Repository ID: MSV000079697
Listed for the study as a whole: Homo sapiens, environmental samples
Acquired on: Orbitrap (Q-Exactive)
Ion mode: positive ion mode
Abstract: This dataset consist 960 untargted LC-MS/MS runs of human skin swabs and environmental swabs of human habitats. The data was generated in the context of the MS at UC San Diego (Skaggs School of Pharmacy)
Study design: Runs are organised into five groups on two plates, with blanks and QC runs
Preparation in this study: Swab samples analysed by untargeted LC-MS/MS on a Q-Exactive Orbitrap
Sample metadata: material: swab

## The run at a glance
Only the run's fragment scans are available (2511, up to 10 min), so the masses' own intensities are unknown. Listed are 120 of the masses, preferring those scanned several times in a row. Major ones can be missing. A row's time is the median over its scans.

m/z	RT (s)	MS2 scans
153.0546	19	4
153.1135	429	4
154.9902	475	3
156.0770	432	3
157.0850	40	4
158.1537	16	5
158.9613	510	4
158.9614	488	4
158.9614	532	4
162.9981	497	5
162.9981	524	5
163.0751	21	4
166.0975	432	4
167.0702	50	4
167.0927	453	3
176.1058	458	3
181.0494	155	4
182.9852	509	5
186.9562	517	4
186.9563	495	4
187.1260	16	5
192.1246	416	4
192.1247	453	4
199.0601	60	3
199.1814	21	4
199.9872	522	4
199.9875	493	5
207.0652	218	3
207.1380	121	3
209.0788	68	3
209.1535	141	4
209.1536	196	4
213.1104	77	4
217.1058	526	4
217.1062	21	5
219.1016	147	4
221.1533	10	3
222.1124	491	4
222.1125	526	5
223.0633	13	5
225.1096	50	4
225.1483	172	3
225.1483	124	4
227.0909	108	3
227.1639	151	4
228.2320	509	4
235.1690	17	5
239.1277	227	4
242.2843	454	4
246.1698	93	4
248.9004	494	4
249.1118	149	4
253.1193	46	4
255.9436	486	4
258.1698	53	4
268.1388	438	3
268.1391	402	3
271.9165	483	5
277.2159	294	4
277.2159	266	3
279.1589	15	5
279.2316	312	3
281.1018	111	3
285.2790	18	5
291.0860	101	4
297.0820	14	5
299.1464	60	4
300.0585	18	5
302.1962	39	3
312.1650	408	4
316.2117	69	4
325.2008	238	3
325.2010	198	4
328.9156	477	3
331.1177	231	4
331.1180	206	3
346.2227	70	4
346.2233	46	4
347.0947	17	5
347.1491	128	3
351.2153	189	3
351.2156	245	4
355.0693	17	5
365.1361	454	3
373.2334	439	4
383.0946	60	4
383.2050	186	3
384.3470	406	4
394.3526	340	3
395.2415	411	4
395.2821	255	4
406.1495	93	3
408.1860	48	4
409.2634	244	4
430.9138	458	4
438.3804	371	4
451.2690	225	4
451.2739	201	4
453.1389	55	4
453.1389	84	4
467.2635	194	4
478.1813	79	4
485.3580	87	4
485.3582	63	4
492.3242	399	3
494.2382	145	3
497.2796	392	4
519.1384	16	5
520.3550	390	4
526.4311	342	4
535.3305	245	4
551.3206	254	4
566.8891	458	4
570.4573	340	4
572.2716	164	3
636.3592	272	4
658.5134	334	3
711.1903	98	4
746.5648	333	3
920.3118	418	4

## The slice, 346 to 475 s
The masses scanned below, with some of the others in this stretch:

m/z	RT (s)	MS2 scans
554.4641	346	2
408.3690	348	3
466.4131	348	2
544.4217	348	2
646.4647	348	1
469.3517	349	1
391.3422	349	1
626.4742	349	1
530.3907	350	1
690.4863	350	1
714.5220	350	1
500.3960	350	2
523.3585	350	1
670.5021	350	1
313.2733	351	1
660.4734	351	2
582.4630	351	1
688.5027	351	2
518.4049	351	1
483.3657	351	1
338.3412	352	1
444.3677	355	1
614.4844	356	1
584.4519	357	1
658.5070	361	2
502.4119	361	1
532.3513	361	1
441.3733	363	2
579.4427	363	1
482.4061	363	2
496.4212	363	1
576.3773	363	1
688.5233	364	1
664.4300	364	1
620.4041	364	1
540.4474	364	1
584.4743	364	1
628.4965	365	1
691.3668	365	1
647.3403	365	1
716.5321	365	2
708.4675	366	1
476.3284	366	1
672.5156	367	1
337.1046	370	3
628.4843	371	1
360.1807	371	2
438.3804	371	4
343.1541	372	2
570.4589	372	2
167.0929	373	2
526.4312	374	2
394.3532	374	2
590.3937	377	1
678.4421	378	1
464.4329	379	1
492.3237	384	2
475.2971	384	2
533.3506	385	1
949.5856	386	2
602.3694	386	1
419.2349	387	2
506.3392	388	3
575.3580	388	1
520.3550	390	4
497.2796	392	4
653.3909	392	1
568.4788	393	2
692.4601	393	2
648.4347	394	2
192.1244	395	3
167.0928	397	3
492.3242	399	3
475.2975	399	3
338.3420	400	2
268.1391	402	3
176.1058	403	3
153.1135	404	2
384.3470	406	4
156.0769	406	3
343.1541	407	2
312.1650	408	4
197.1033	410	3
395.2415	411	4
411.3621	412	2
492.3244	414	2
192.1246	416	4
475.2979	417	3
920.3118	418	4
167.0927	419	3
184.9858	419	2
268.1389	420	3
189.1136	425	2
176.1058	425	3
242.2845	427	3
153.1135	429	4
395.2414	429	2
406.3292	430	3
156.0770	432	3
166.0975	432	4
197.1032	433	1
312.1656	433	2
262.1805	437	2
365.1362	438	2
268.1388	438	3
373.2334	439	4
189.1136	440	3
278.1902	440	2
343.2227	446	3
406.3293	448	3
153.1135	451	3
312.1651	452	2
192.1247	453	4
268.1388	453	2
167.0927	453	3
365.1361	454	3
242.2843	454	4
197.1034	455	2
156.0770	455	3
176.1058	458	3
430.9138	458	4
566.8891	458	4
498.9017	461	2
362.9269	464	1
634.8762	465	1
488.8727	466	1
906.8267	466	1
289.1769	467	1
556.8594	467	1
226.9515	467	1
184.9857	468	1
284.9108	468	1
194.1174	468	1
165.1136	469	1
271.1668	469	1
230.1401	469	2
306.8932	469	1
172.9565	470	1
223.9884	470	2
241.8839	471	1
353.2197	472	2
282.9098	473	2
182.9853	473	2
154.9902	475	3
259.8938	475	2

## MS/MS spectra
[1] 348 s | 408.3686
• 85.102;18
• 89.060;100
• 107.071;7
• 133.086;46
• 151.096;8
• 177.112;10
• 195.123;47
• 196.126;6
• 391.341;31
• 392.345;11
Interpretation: Tentatively 2-[2-[2-(2-tetradecoxyethoxy)ethoxy]ethoxy]ethanol, CCCCCCCCCCCCCCOCCOCCOCCOCCO or a related isomer (C22H46O5, [M+NH4]+). (p = 0.69). Class: Organooxygen compounds.
Peak assignments:
391.341 C22H47O5+
195.123 C8H19O5+
151.096 C6H15O4+
107.071 C4H11O3+
85.102 C6H13+

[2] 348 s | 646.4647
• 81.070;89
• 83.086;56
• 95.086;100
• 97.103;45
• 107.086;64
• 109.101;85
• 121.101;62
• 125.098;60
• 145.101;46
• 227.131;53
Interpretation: Small ions: 145.101 C11H13+, 109.101 C8H13+, 107.086 C8H11+, 95.086 C7H11+, 83.086 C6H11+, 81.070 C6H9+. No confident formula. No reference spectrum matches. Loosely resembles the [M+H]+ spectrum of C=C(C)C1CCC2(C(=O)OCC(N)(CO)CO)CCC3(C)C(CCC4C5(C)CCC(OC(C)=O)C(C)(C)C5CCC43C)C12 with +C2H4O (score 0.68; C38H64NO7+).

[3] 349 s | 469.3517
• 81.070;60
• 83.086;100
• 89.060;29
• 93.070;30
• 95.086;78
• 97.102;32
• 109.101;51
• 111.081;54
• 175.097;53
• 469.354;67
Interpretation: Best ion formula, uncertain: C27H49O6+. (p = 0.88).
Peak assignments:
469.354 C27H49O6+ (precursor)
175.097 C8H15O4+
111.081 C7H11O+
109.101 C8H13+
97.102 C7H13+
95.086 C7H11+
93.070 C7H9+
83.086 C6H11+
81.070 C6H9+

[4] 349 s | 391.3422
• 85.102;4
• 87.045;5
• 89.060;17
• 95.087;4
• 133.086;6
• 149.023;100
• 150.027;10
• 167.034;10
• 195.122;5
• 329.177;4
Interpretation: Comes out with scan 1, and the two masses fit one molecule, C22H46O5, as [M+NH4]+ there and [M+H]+ here. The ion is then C22H47O5+.

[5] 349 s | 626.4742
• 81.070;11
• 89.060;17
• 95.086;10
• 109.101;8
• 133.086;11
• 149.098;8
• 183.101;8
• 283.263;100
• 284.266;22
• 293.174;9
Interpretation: Small ions: 109.101 C8H13+, 95.086 C7H11+, 89.060 C4H9O2+, 81.070 C6H9+. Possible markers: 89.060 (polyethylene glycol unit). No confident formula. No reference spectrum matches.

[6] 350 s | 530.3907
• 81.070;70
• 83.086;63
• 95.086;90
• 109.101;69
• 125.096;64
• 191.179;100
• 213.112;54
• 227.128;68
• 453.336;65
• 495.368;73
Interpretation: Small ions: 109.101 C8H13+, 95.086 C7H11+, 83.086 C6H11+, 81.070 C6H9+. No confident formula. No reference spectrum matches.

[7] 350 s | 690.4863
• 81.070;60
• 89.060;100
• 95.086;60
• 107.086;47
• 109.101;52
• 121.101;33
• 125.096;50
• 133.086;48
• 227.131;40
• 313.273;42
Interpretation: Small ions: 109.101 C8H13+, 107.086 C8H11+, 95.086 C7H11+, 89.060 C4H9O2+, 81.070 C6H9+. Possible markers: 89.060 (polyethylene glycol unit). No confident formula. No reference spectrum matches.

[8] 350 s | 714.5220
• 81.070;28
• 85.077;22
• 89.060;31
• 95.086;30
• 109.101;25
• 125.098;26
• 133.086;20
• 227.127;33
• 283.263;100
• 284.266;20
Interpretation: Small ions: 109.101 C8H13+, 95.086 C7H11+, 89.060 C4H9O2+, 85.077 C4H9N2+, 81.070 C6H9+. Possible markers: 89.060 (polyethylene glycol unit). No confident formula. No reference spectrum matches.

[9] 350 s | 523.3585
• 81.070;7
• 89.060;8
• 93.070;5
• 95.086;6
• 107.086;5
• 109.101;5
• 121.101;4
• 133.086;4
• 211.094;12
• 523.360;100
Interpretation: Small ions: 109.101 C8H13+, 107.086 C8H11+, 95.086 C7H11+, 93.070 C7H9+, 89.060 C4H9O2+, 81.070 C6H9+. Possible markers: 89.060 (polyethylene glycol unit). Candidate ion formulas, none certain: C28H52NaO7+, score 0.09. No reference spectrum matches.

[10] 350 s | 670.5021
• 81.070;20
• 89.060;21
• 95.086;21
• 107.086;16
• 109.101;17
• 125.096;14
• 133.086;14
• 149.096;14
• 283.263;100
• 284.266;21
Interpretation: Best ion formula, uncertain: C34H70NO11+. What was isolated is the M+2 isotope of that ion. (p = 0.67)

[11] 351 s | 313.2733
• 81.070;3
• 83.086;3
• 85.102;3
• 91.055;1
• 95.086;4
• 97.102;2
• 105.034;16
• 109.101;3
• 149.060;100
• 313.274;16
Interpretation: Ion formula C19H37O3+; adduct and structure open.

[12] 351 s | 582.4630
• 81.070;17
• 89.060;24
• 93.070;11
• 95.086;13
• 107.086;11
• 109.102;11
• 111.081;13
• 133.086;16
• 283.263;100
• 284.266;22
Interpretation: Small ions: 111.081 C7H11O+, 109.102 C8H13+, 107.086 C8H11+, 95.086 C7H11+, 93.070 C7H9+, 89.060 C4H9O2+, 81.070 C6H9+. Possible markers: 89.060 (polyethylene glycol unit). No confident formula. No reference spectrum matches.

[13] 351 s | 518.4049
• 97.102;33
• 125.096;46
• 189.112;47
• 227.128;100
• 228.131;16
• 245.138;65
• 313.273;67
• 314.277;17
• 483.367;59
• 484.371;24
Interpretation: Best ion formula, uncertain: C28H56NO7+.
Peak assignments:
483.367 C28H51O6+
313.273 C19H37O3+
245.138 C12H21O5+
227.128 C12H19O4+
189.112 C9H17O4+
97.102 C7H13+

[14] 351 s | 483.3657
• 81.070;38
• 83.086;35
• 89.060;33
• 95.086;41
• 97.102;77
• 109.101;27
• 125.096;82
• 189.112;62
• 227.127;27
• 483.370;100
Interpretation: Best ion formula, uncertain: C28H51O6+. Possibly formed in the source. (p = 0.82).
Peak assignments:
483.370 C28H51O6+ (precursor)
227.127 C12H19O4+
189.112 C9H17O4+
109.101 C8H13+
97.102 C7H13+
95.086 C7H11+
83.086 C6H11+
81.070 C6H9+

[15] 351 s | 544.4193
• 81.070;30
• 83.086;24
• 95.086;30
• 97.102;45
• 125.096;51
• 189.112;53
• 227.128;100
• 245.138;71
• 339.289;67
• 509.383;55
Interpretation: Best ion formula, uncertain: C30H58NO7+.
Peak assignments:
509.383 C30H53O6+
339.289 C21H39O3+
245.138 C12H21O5+
227.128 C12H19O4+
189.112 C9H17O4+
97.102 C7H13+
95.086 C7H11+
83.086 C6H11+
81.070 C6H9+

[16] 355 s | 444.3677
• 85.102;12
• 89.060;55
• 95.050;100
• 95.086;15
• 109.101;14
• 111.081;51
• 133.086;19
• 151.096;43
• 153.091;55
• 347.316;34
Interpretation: Best ion formula, uncertain: C25H50NO5+. (p = 0.77).
Peak assignments:
347.316 C20H43O4+
151.096 C6H15O4+
111.081 C7H11O+
109.101 C8H13+
95.086 C7H11+
95.050 C6H7O+
85.102 C6H13+

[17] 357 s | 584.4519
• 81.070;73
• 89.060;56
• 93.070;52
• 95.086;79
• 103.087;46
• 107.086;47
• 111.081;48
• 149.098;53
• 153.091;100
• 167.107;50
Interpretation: Ion formula C33H62NO7+; adduct and structure open. (p = 0.93).
Peak assignments:
167.107 C10H15O2+
111.081 C7H11O+
107.086 C8H11+
95.086 C7H11+
93.070 C7H9+
81.070 C6H9+

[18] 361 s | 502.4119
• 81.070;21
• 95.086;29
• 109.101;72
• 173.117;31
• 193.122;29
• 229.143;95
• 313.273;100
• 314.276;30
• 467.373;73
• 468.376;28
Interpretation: Best ion formula, uncertain: C28H56NO6+.
Peak assignments:
467.373 C28H51O5+
313.273 C19H37O3+
229.143 C12H21O4+
193.122 C12H17O2+
173.117 C9H17O3+
109.101 C8H13+
95.086 C7H11+
81.070 C6H9+

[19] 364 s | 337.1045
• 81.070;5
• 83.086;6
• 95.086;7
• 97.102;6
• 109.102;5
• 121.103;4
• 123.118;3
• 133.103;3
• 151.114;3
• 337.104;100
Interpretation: Ion formula C18H18NaO5+; adduct and structure open. Another ion of the same compound would help confirm this.

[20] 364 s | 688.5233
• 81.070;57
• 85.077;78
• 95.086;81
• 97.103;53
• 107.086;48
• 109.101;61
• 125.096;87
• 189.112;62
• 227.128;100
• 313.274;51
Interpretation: Small ions: 109.101 C8H13+, 107.086 C8H11+, 95.086 C7H11+, 85.077 C4H9N2+, 81.070 C6H9+. No confident formula. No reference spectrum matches.

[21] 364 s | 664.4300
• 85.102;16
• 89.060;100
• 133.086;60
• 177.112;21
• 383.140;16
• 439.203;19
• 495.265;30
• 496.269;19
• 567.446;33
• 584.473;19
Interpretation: Likely formula C30H62O12S ([M+NH4]+, ion C30H66NO12S+). (p = 0.90). Class: Organic sulfuric acids and derivatives.
Chance of each structure for C30H62O12S [M+NH4]+:
CCCCCCCCCCCCCCOCCOCCOCCOCCOCCOCCOCCOCCOS(=O)(=O)O, p=0.50
not listed, p=0.50
Peak assignments:
567.446 C30H63O9+
177.112 C8H17O4+
89.060 C4H9O2+
85.102 C6H13+

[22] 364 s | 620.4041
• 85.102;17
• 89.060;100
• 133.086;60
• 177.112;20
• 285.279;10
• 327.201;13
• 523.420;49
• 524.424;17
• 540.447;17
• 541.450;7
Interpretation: Likely CCCCCCCCCCCCCCOCCOCCOCCOCCOCCOCCOCCOS(=O)(=O)O or a close isomer (C28H58O11S, [M+NH4]+). (p = 0.71). Class: Organic sulfuric acids and derivatives.
Peak assignments:
523.420 C28H59O8+
327.201 C14H31O8+
285.279 C18H37O2+
177.112 C8H17O4+
89.060 C4H9O2+
85.102 C6H13+

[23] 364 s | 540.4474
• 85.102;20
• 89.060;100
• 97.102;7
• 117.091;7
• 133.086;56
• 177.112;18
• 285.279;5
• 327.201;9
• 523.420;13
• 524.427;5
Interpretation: Tentatively CCCCCCCCCCCCCCOCCOCCOCCOCCOCCOCCOCCO or a related isomer (C28H58O8, [M+NH4]+). (p = 0.52). Class: Organooxygen compounds.
Peak assignments:
523.420 C28H59O8+
327.201 C14H31O8+
285.279 C18H37O2+
117.091 C6H13O2+
97.102 C7H13+
85.102 C6H13+

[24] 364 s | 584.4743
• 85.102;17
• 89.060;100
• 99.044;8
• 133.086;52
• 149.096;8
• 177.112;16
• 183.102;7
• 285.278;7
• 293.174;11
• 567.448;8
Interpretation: Likely formula C30H62O9 ([M+NH4]+, ion C30H66NO9+). This scan alone may not settle the call. (p = 0.90).
Chance of each structure for C30H62O9 [M+NH4]+:
CCCCCCCCCCCCCCOCCOCCOCCOCCOCCOCCOCCOCCO, p=0.37
not listed, p=0.63
Peak assignments:
567.448 C30H63O9+
293.174 C17H25O4+
285.278 C18H37O2+
183.102 C10H15O3+
177.112 C8H17O4+
99.044 C5H7O2+
89.060 C4H9O2+
85.102 C6H13+

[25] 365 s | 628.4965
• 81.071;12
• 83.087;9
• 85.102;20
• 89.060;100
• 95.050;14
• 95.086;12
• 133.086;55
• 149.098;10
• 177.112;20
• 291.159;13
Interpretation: Likely formula C32H66O10 ([M+NH4]+, ion C32H70NO10+). This scan alone may not settle the call. (p = 0.77).
Peak assignments:
291.159 C17H23O4+
177.112 C8H17O4+
95.086 C7H11+
95.050 C6H7O+
89.060 C4H9O2+
85.102 C6H13+

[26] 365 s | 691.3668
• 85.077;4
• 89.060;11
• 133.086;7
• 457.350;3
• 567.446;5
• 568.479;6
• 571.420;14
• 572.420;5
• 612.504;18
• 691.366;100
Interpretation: Appears at about the same time as scan 21, and together they fit one molecule, C30H62O12S, as [M+NH4]+ there and [M+2Na-H]+ here. From this scan alone: Small ions: 89.060 C4H9O2+, 85.077 C4H9N2+. Possible markers: 89.060 (polyethylene glycol unit). No confident formula. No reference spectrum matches.

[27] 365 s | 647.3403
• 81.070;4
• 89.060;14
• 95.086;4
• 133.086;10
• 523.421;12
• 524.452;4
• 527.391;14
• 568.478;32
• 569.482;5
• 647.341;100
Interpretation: Appears at about the same time as scan 22, and the two masses fit one molecule, C28H58O11S, as [M+NH4]+ there and [M+2Na-H]+ here. Without that clue: Small ions: 95.086 C7H11+, 89.060 C4H9O2+, 81.070 C6H9+. Possible markers: 89.060 (polyethylene glycol unit). No confident formula. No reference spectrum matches.

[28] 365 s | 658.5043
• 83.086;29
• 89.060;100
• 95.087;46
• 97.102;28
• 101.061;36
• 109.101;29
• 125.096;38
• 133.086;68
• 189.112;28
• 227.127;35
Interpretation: Small ions: 109.101 C8H13+, 97.102 C7H13+, 89.060 C4H9O2+, 83.086 C6H11+. Possible markers: 89.060 (polyethylene glycol unit). No confident formula. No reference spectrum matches.

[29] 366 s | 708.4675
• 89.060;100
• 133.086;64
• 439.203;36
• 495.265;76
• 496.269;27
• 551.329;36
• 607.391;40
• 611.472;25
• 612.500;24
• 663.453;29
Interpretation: Small ions: 89.060 C4H9O2+. Possible markers: 89.060 (polyethylene glycol unit). No confident formula. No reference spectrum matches.

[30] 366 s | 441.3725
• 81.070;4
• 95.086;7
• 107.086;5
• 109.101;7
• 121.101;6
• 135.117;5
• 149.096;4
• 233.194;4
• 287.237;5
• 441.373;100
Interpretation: Likely formula C30H48O2 ([M+H]+, ion C30H49O2+). (p = 0.98). Class: Prenol lipids.
Chance of each structure for C30H48O2 [M+H]+:
11-oxo-beta-amyrin, CC1(C)CCC2(C)CCC3(C)C(=CC(=O)C4C5(C)CCC(O)C(C)(C)C5CCC43C)C2C1, p=0.28
11-oxo-alpha-amyrin, CC1CCC2(C)CCC3(C)C(=CC(=O)C4C5(C)CCC(O)C(C)(C)C5CCC43C)C2C1C, p=0.17
not listed, p=0.55
Peak assignments:
441.373 C30H49O2+ (precursor)
287.237 C20H31O+
135.117 C10H15+
109.101 C8H13+
107.086 C8H11+
95.086 C7H11+
81.070 C6H9+

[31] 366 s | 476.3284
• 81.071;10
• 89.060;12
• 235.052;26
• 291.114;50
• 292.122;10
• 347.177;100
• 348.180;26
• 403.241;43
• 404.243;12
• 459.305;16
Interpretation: [M+NH4]+ of C28H43O3P; best candidate, uncertain: bis(2,4-ditert-butylphenyl) hydrogen phosphite, CC(C)(C)c1ccc(OP(O)Oc2ccc(C(C)(C)C)cc2C(C)(C)C)c(C(C)(C)C)c1. (p = 0.55). Class: Benzene and substituted derivatives.
Chance of each structure for C28H43O3P [M+NH4]+:
bis(2,4-ditert-butylphenyl) hydrogen phosphite, CC(C)(C)c1ccc(OP(O)Oc2ccc(C(C)(C)C)cc2C(C)(C)C)c(C(C)(C)C)c1, p=0.55
not listed, p=0.45
Peak assignments:
403.241 C24H36O3P+
347.177 C20H28O3P+
291.114 C16H20O3P+
235.052 C12H12O3P+
81.071 C6H9+

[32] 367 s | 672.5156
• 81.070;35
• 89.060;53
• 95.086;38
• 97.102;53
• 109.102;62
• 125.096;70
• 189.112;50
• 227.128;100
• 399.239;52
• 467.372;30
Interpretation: Small ions: 109.102 C8H13+, 97.102 C7H13+, 95.086 C7H11+, 89.060 C4H9O2+, 81.070 C6H9+. Possible markers: 89.060 (polyethylene glycol unit). No confident formula. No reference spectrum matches.

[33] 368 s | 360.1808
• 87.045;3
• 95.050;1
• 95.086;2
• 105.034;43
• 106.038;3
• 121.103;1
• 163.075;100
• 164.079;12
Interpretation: [M+NH4]+ of C20H22O5; best candidate, uncertain: Di(propylene glycol) dibenzoate, CC(COCC(C)OC(=O)c1ccccc1)OC(=O)c1ccccc1. (p = 0.63). Class: Benzene and substituted derivatives.
Chance of each structure for C20H22O5 [M+NH4]+:
Di(propylene glycol) dibenzoate, CC(COCC(C)OC(=O)c1ccccc1)OC(=O)c1ccccc1, p=0.63
2-(2-benzoyloxypropoxy)propyl benzoate, CC(COC(=O)c1ccccc1)OCC(C)OC(=O)c1ccccc1, p=0.14
2-(1-benzoyloxypropan-2-yloxy)propyl benzoate, CC(COC(=O)c1ccccc1)OC(C)COC(=O)c1ccccc1, p=0.06
3-(3-benzoyloxypropoxy)propyl benzoate, O=C(OCCCOCCCOC(=O)c1ccccc1)c1ccccc1, p=0.04
not listed, p=0.13
Peak assignments:
163.075 C10H11O2+
105.034 C7H5O+

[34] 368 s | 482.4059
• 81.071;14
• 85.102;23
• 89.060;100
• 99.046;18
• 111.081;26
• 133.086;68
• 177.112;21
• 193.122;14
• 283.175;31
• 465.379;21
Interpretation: Likely formula C25H52O7 ([M+NH4]+, ion C25H56NO7+). This scan alone may not settle the call. (p = 0.85).
Peak assignments:
465.379 C25H53O7+
283.175 C12H27O7+
193.122 C12H17O2+
111.081 C7H11O+
85.102 C6H13+
81.071 C6H9+

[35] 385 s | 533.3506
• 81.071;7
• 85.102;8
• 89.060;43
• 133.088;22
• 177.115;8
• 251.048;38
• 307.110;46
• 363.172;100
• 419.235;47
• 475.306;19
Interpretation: Ion formula C30H50N2O4P+; adduct and structure open. Another ion of the same compound would help confirm this. (p = 0.92).
Peak assignments:
419.235 C24H36O4P+
363.172 C20H28O4P+
307.110 C16H20O4P+
251.048 C12H12O4P+

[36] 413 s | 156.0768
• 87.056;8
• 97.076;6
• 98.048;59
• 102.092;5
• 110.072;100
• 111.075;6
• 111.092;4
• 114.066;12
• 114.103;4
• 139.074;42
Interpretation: Likely formula C6H9N3O2 ([M+H]+, ion C6H10N3O2+). (p = 0.80).
Peak assignments:
139.074 C6H9N3O+•
114.066 C4H8N3O+
110.072 C5H8N3+
97.076 C5H9N2+
87.056 C3H7N2O+

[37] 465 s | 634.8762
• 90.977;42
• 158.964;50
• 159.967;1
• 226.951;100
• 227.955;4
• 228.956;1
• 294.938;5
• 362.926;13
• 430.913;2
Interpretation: Likely salt cluster ion. (p = 0.80)

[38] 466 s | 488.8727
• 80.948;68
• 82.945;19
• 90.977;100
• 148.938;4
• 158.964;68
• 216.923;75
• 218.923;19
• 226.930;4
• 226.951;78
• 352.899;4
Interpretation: Likely inorganic or metal-containing ion. (p = 0.80)

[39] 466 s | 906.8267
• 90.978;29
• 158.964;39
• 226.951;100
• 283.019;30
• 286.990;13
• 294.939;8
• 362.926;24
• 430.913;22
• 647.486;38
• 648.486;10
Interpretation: Likely salt cluster ion. This scan alone may not settle the call. (p = 0.70)

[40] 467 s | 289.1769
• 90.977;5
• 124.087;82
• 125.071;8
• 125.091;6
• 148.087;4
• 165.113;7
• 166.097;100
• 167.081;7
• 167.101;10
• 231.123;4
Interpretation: Best ion formula, uncertain: C14H21N6O+. Another ion of the same compound would help confirm this. (p = 0.60).
Peak assignments:
166.097 C8H12N3O+
165.113 C8H13N4+
148.087 C8H10N3+
125.071 C6H9N2O+
124.087 C6H10N3+

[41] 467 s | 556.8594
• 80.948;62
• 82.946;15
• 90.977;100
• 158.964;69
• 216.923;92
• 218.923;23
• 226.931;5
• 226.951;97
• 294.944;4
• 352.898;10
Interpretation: Likely inorganic or metal-containing ion. (p = 0.80)

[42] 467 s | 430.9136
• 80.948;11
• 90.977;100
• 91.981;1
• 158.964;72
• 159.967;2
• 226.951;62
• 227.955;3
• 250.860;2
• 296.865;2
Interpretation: Likely salt cluster ion. (p = 0.84)

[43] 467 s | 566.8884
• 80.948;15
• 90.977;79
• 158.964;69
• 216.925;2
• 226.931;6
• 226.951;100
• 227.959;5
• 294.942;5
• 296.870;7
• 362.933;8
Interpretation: Likely salt cluster ion. (p = 0.80)

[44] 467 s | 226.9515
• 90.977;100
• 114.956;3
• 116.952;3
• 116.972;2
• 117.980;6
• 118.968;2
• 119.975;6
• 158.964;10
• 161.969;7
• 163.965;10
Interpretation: Likely salt cluster ion. (p = 0.80)

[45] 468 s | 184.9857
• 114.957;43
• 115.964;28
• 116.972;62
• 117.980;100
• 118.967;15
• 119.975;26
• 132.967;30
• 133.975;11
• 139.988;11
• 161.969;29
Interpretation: Likely inorganic or metal-containing ion. (p = 0.80)

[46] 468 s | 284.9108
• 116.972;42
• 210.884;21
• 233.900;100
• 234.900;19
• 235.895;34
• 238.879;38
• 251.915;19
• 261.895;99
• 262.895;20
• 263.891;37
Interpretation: Likely inorganic or metal-containing ion. (p = 0.80)

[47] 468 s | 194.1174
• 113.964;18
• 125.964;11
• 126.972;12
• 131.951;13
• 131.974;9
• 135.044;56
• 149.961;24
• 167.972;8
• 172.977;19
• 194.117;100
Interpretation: Best ion formula, uncertain: C11H16NO2+. This scan alone may not settle the call.

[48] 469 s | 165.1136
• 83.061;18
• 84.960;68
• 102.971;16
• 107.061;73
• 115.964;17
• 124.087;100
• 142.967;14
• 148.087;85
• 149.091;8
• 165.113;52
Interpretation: Best ion formula, uncertain: C8H13N4+. (p = 0.67).
Peak assignments:
165.113 C8H13N4+ (precursor)
148.087 C8H10N3+
124.087 C6H10N3+
107.061 C6H7N2+
83.061 C4H7N2+

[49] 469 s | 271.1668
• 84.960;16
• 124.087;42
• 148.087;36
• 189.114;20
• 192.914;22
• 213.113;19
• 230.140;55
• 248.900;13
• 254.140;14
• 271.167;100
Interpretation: Ion formula C14H19N6+; adduct and structure open. Another ion of the same compound would help confirm this. (p = 0.95).
Peak assignments:
271.167 C14H19N6+ (precursor)
254.140 C14H16N5+
230.140 C12H16N5+
213.113 C12H13N4+
189.114 C10H13N4+
148.087 C8H10N3+
124.087 C6H10N3+

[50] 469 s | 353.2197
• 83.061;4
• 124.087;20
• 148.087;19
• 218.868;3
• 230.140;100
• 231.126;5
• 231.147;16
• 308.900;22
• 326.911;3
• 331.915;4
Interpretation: Likely magnesium adduct ion: MgC13H35N3O4S+. (p = 0.71)

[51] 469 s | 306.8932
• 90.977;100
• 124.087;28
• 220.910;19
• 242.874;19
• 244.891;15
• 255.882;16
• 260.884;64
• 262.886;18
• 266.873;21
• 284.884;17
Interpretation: Likely inorganic or metal-containing ion. (p = 0.80)

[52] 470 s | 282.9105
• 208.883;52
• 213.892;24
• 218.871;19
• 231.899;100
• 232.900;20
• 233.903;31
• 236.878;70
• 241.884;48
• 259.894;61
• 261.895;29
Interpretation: Likely inorganic or metal-containing ion. (p = 0.80)

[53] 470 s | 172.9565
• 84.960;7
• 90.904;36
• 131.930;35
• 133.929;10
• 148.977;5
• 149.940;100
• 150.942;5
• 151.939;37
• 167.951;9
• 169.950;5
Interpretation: Likely inorganic or metal-containing ion. (p = 0.80)

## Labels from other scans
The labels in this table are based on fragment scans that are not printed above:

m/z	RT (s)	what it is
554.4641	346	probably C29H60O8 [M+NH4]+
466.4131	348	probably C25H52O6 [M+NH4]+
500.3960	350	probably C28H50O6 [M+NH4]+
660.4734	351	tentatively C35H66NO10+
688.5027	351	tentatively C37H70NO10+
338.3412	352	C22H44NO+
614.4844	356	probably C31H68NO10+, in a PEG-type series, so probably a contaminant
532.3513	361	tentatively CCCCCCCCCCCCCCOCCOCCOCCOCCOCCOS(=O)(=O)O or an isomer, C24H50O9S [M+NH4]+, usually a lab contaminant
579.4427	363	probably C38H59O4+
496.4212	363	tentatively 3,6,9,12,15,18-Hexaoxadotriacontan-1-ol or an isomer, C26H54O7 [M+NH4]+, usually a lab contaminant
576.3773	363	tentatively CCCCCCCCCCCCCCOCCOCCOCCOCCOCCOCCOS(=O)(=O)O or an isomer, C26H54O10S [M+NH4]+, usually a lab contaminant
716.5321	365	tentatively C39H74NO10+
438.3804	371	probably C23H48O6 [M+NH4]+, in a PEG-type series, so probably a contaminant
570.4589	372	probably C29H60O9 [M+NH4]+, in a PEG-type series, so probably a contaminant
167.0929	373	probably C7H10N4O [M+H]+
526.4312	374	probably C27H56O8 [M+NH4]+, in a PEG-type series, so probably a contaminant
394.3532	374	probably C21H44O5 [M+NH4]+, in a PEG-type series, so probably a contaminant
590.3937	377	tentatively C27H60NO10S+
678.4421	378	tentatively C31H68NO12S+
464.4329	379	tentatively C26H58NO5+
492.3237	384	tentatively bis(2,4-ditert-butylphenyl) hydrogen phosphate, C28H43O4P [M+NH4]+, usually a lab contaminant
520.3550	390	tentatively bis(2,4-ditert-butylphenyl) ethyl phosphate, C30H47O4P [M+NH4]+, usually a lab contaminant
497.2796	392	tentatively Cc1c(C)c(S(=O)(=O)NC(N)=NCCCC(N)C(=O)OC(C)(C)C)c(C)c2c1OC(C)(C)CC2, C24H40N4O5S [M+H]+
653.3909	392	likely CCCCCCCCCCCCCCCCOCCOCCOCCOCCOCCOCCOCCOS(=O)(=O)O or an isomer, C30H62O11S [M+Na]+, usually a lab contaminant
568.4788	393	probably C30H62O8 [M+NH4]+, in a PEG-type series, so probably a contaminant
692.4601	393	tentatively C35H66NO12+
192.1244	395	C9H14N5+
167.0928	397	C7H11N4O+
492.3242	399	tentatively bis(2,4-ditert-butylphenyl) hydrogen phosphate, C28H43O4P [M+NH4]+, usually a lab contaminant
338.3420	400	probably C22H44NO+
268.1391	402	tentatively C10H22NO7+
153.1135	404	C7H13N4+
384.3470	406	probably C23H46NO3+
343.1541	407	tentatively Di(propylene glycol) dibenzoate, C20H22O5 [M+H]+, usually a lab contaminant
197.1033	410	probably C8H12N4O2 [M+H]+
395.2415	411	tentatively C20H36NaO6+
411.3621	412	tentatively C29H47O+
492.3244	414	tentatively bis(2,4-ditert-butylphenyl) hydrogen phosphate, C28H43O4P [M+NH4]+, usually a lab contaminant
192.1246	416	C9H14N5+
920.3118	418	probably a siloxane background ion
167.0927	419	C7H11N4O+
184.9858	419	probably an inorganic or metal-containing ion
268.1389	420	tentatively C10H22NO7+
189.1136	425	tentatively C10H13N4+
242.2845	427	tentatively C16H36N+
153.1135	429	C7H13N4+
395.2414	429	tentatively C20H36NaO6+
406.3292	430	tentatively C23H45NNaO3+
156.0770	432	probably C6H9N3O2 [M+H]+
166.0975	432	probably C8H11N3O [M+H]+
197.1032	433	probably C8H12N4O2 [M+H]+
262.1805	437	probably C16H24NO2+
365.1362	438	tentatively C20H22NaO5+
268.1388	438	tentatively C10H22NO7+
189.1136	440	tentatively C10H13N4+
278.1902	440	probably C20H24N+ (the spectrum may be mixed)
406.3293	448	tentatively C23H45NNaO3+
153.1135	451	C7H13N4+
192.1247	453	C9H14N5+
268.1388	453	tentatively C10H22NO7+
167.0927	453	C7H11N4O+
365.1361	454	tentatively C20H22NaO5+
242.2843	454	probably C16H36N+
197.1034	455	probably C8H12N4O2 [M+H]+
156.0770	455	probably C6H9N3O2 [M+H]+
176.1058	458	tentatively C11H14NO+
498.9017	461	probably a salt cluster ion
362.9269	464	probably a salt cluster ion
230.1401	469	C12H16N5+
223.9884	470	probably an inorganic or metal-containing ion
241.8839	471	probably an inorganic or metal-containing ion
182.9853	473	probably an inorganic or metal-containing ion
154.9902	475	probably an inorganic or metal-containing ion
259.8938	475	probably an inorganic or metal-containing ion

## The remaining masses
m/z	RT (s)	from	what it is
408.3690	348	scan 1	tentatively 2-[2-[2-(2-tetradecoxyethoxy)ethoxy]ethoxy]ethanol or an isomer, C22H46O5 [M+NH4]+, usually a lab contaminant
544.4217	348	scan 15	tentatively C30H58NO7+
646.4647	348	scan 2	unknown
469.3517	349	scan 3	tentatively C27H49O6+
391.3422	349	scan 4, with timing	probably [M+H]+ of the molecule that gives 408.3690 (C22H46O5), usually a lab contaminant
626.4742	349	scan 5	unknown
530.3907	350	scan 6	unknown
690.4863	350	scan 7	unknown
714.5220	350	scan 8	unknown
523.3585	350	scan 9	unknown
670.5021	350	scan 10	perhaps an isotope peak of C34H70NO11+
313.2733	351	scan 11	probably C19H37O3+
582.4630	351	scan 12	unknown
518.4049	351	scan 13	tentatively C28H56NO7+
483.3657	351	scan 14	tentatively C28H51O6+
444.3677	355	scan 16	tentatively C25H50NO5+
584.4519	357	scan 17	C33H62NO7+
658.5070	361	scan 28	unknown
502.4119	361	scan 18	tentatively C28H56NO6+
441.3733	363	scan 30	probably C30H48O2 [M+H]+
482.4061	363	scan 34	probably C25H52O7 [M+NH4]+, in a PEG-type series, so probably a contaminant
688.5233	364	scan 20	unknown
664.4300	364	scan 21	probably C30H62O12S [M+NH4]+, in a PEG-type series, so probably a contaminant
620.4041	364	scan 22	likely CCCCCCCCCCCCCCOCCOCCOCCOCCOCCOCCOCCOS(=O)(=O)O or an isomer, C28H58O11S [M+NH4]+, usually a lab contaminant
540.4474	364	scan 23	tentatively CCCCCCCCCCCCCCOCCOCCOCCOCCOCCOCCOCCO or an isomer, C28H58O8 [M+NH4]+, usually a lab contaminant
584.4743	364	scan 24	probably C30H62O9 [M+NH4]+, in a PEG-type series, so probably a contaminant
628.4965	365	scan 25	probably C32H66O10 [M+NH4]+
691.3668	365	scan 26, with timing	probably [M+2Na-H]+ of the molecule that gives 664.4300 (C30H62O12S), in a PEG-type series, so probably a contaminant
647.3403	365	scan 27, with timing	probably [M+2Na-H]+ of the molecule that gives 620.4041 (C28H58O11S), usually a lab contaminant
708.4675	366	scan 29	unknown
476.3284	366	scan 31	tentatively bis(2,4-ditert-butylphenyl) hydrogen phosphite, C28H43O3P [M+NH4]+, usually a lab contaminant
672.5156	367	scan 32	unknown
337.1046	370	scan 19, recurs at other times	probably C18H18NaO5+ (perhaps background, or a peak's tail)
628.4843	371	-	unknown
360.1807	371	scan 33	tentatively Di(propylene glycol) dibenzoate, C20H22O5 [M+NH4]+, usually a lab contaminant
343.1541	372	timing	probably [M+H]+ of the molecule that gives 360.1807 (tentatively Di(propylene glycol) dibenzoate), usually a lab contaminant
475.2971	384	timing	probably [M+H]+ of the molecule that gives 492.3237 (C28H43O4P), usually a lab contaminant
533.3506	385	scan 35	probably C30H50N2O4P+
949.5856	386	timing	probably [2M+H]+ of the molecule that gives 492.3237 (C28H43O4P), usually a lab contaminant
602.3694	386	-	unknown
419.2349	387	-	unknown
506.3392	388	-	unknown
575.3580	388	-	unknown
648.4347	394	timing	probably [M+NH4]+ of the molecule that gives 653.3909 (C30H62O11S), usually a lab contaminant
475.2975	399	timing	probably [M+H]+ of the molecule that gives 492.3242 (C28H43O4P), usually a lab contaminant
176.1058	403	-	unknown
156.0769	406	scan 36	probably C6H9N3O2 [M+H]+
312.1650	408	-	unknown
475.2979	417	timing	probably [M+H]+ of the molecule that gives 492.3244 (C28H43O4P), usually a lab contaminant
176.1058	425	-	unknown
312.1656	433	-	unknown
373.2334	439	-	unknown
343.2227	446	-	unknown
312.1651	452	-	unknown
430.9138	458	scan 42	probably a salt cluster ion
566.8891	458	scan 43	probably a salt cluster ion
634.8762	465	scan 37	probably a salt cluster ion
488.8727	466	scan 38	probably an inorganic or metal-containing ion
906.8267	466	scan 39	probably a salt cluster ion
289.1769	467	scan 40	tentatively C14H21N6O+
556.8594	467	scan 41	probably an inorganic or metal-containing ion
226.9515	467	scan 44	probably a salt cluster ion
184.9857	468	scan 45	probably an inorganic or metal-containing ion
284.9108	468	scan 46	probably an inorganic or metal-containing ion
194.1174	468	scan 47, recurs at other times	tentatively C11H16NO2+ (perhaps background, or a peak's tail)
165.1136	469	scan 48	tentatively C8H13N4+
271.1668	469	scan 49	probably C14H19N6+
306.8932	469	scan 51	probably an inorganic or metal-containing ion
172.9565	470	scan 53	probably an inorganic or metal-containing ion
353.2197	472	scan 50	probably a magnesium adduct ion
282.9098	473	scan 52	probably an inorganic or metal-containing ion

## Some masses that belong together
- At 348 s, 2 masses probably come from one molecule, tentatively 2-[2-[2-(2-tetradecoxyethoxy)ethoxy]ethoxy]ethanol or an isomer (C22H46O5), usually a lab contaminant: 408.3690 [M+NH4]+ and 391.3422 [M+H]+.
- At 364 s, 2 masses probably come from one molecule, C30H62O12S, in a PEG-type series, so probably a contaminant: 664.4300 [M+NH4]+ and 691.3668 [M+2Na-H]+.
- At 364 s, 2 masses probably come from one molecule, likely CCCCCCCCCCCCCCOCCOCCOCCOCCOCCOCCOCCOS(=O)(=O)O or an isomer (C28H58O11S), usually a lab contaminant: 620.4041 [M+NH4]+ and 647.3403 [M+2Na-H]+.
- At 371 s, 2 masses probably come from one molecule, tentatively Di(propylene glycol) dibenzoate (C20H22O5), usually a lab contaminant: 360.1807 [M+NH4]+ and 343.1541 [M+H]+.
- At 384 s, 3 masses probably come from one molecule, tentatively bis(2,4-ditert-butylphenyl) hydrogen phosphate (C28H43O4P), usually a lab contaminant: 492.3237 [M+NH4]+, 475.2971 [M+H]+ and 949.5856 [2M+H]+.
- At 392 s, 2 masses probably come from one molecule, likely CCCCCCCCCCCCCCCCOCCOCCOCCOCCOCCOCCOCCOS(=O)(=O)O or an isomer (C30H62O11S), usually a lab contaminant: 653.3909 [M+Na]+ and 648.4347 [M+NH4]+.
- At 399 s, 2 masses probably come from one molecule, tentatively bis(2,4-ditert-butylphenyl) hydrogen phosphate (C28H43O4P), usually a lab contaminant: 492.3242 [M+NH4]+ and 475.2975 [M+H]+.
- At 414 s, 2 masses probably come from one molecule, tentatively bis(2,4-ditert-butylphenyl) hydrogen phosphate (C28H43O4P), usually a lab contaminant: 492.3244 [M+NH4]+ and 475.2979 [M+H]+.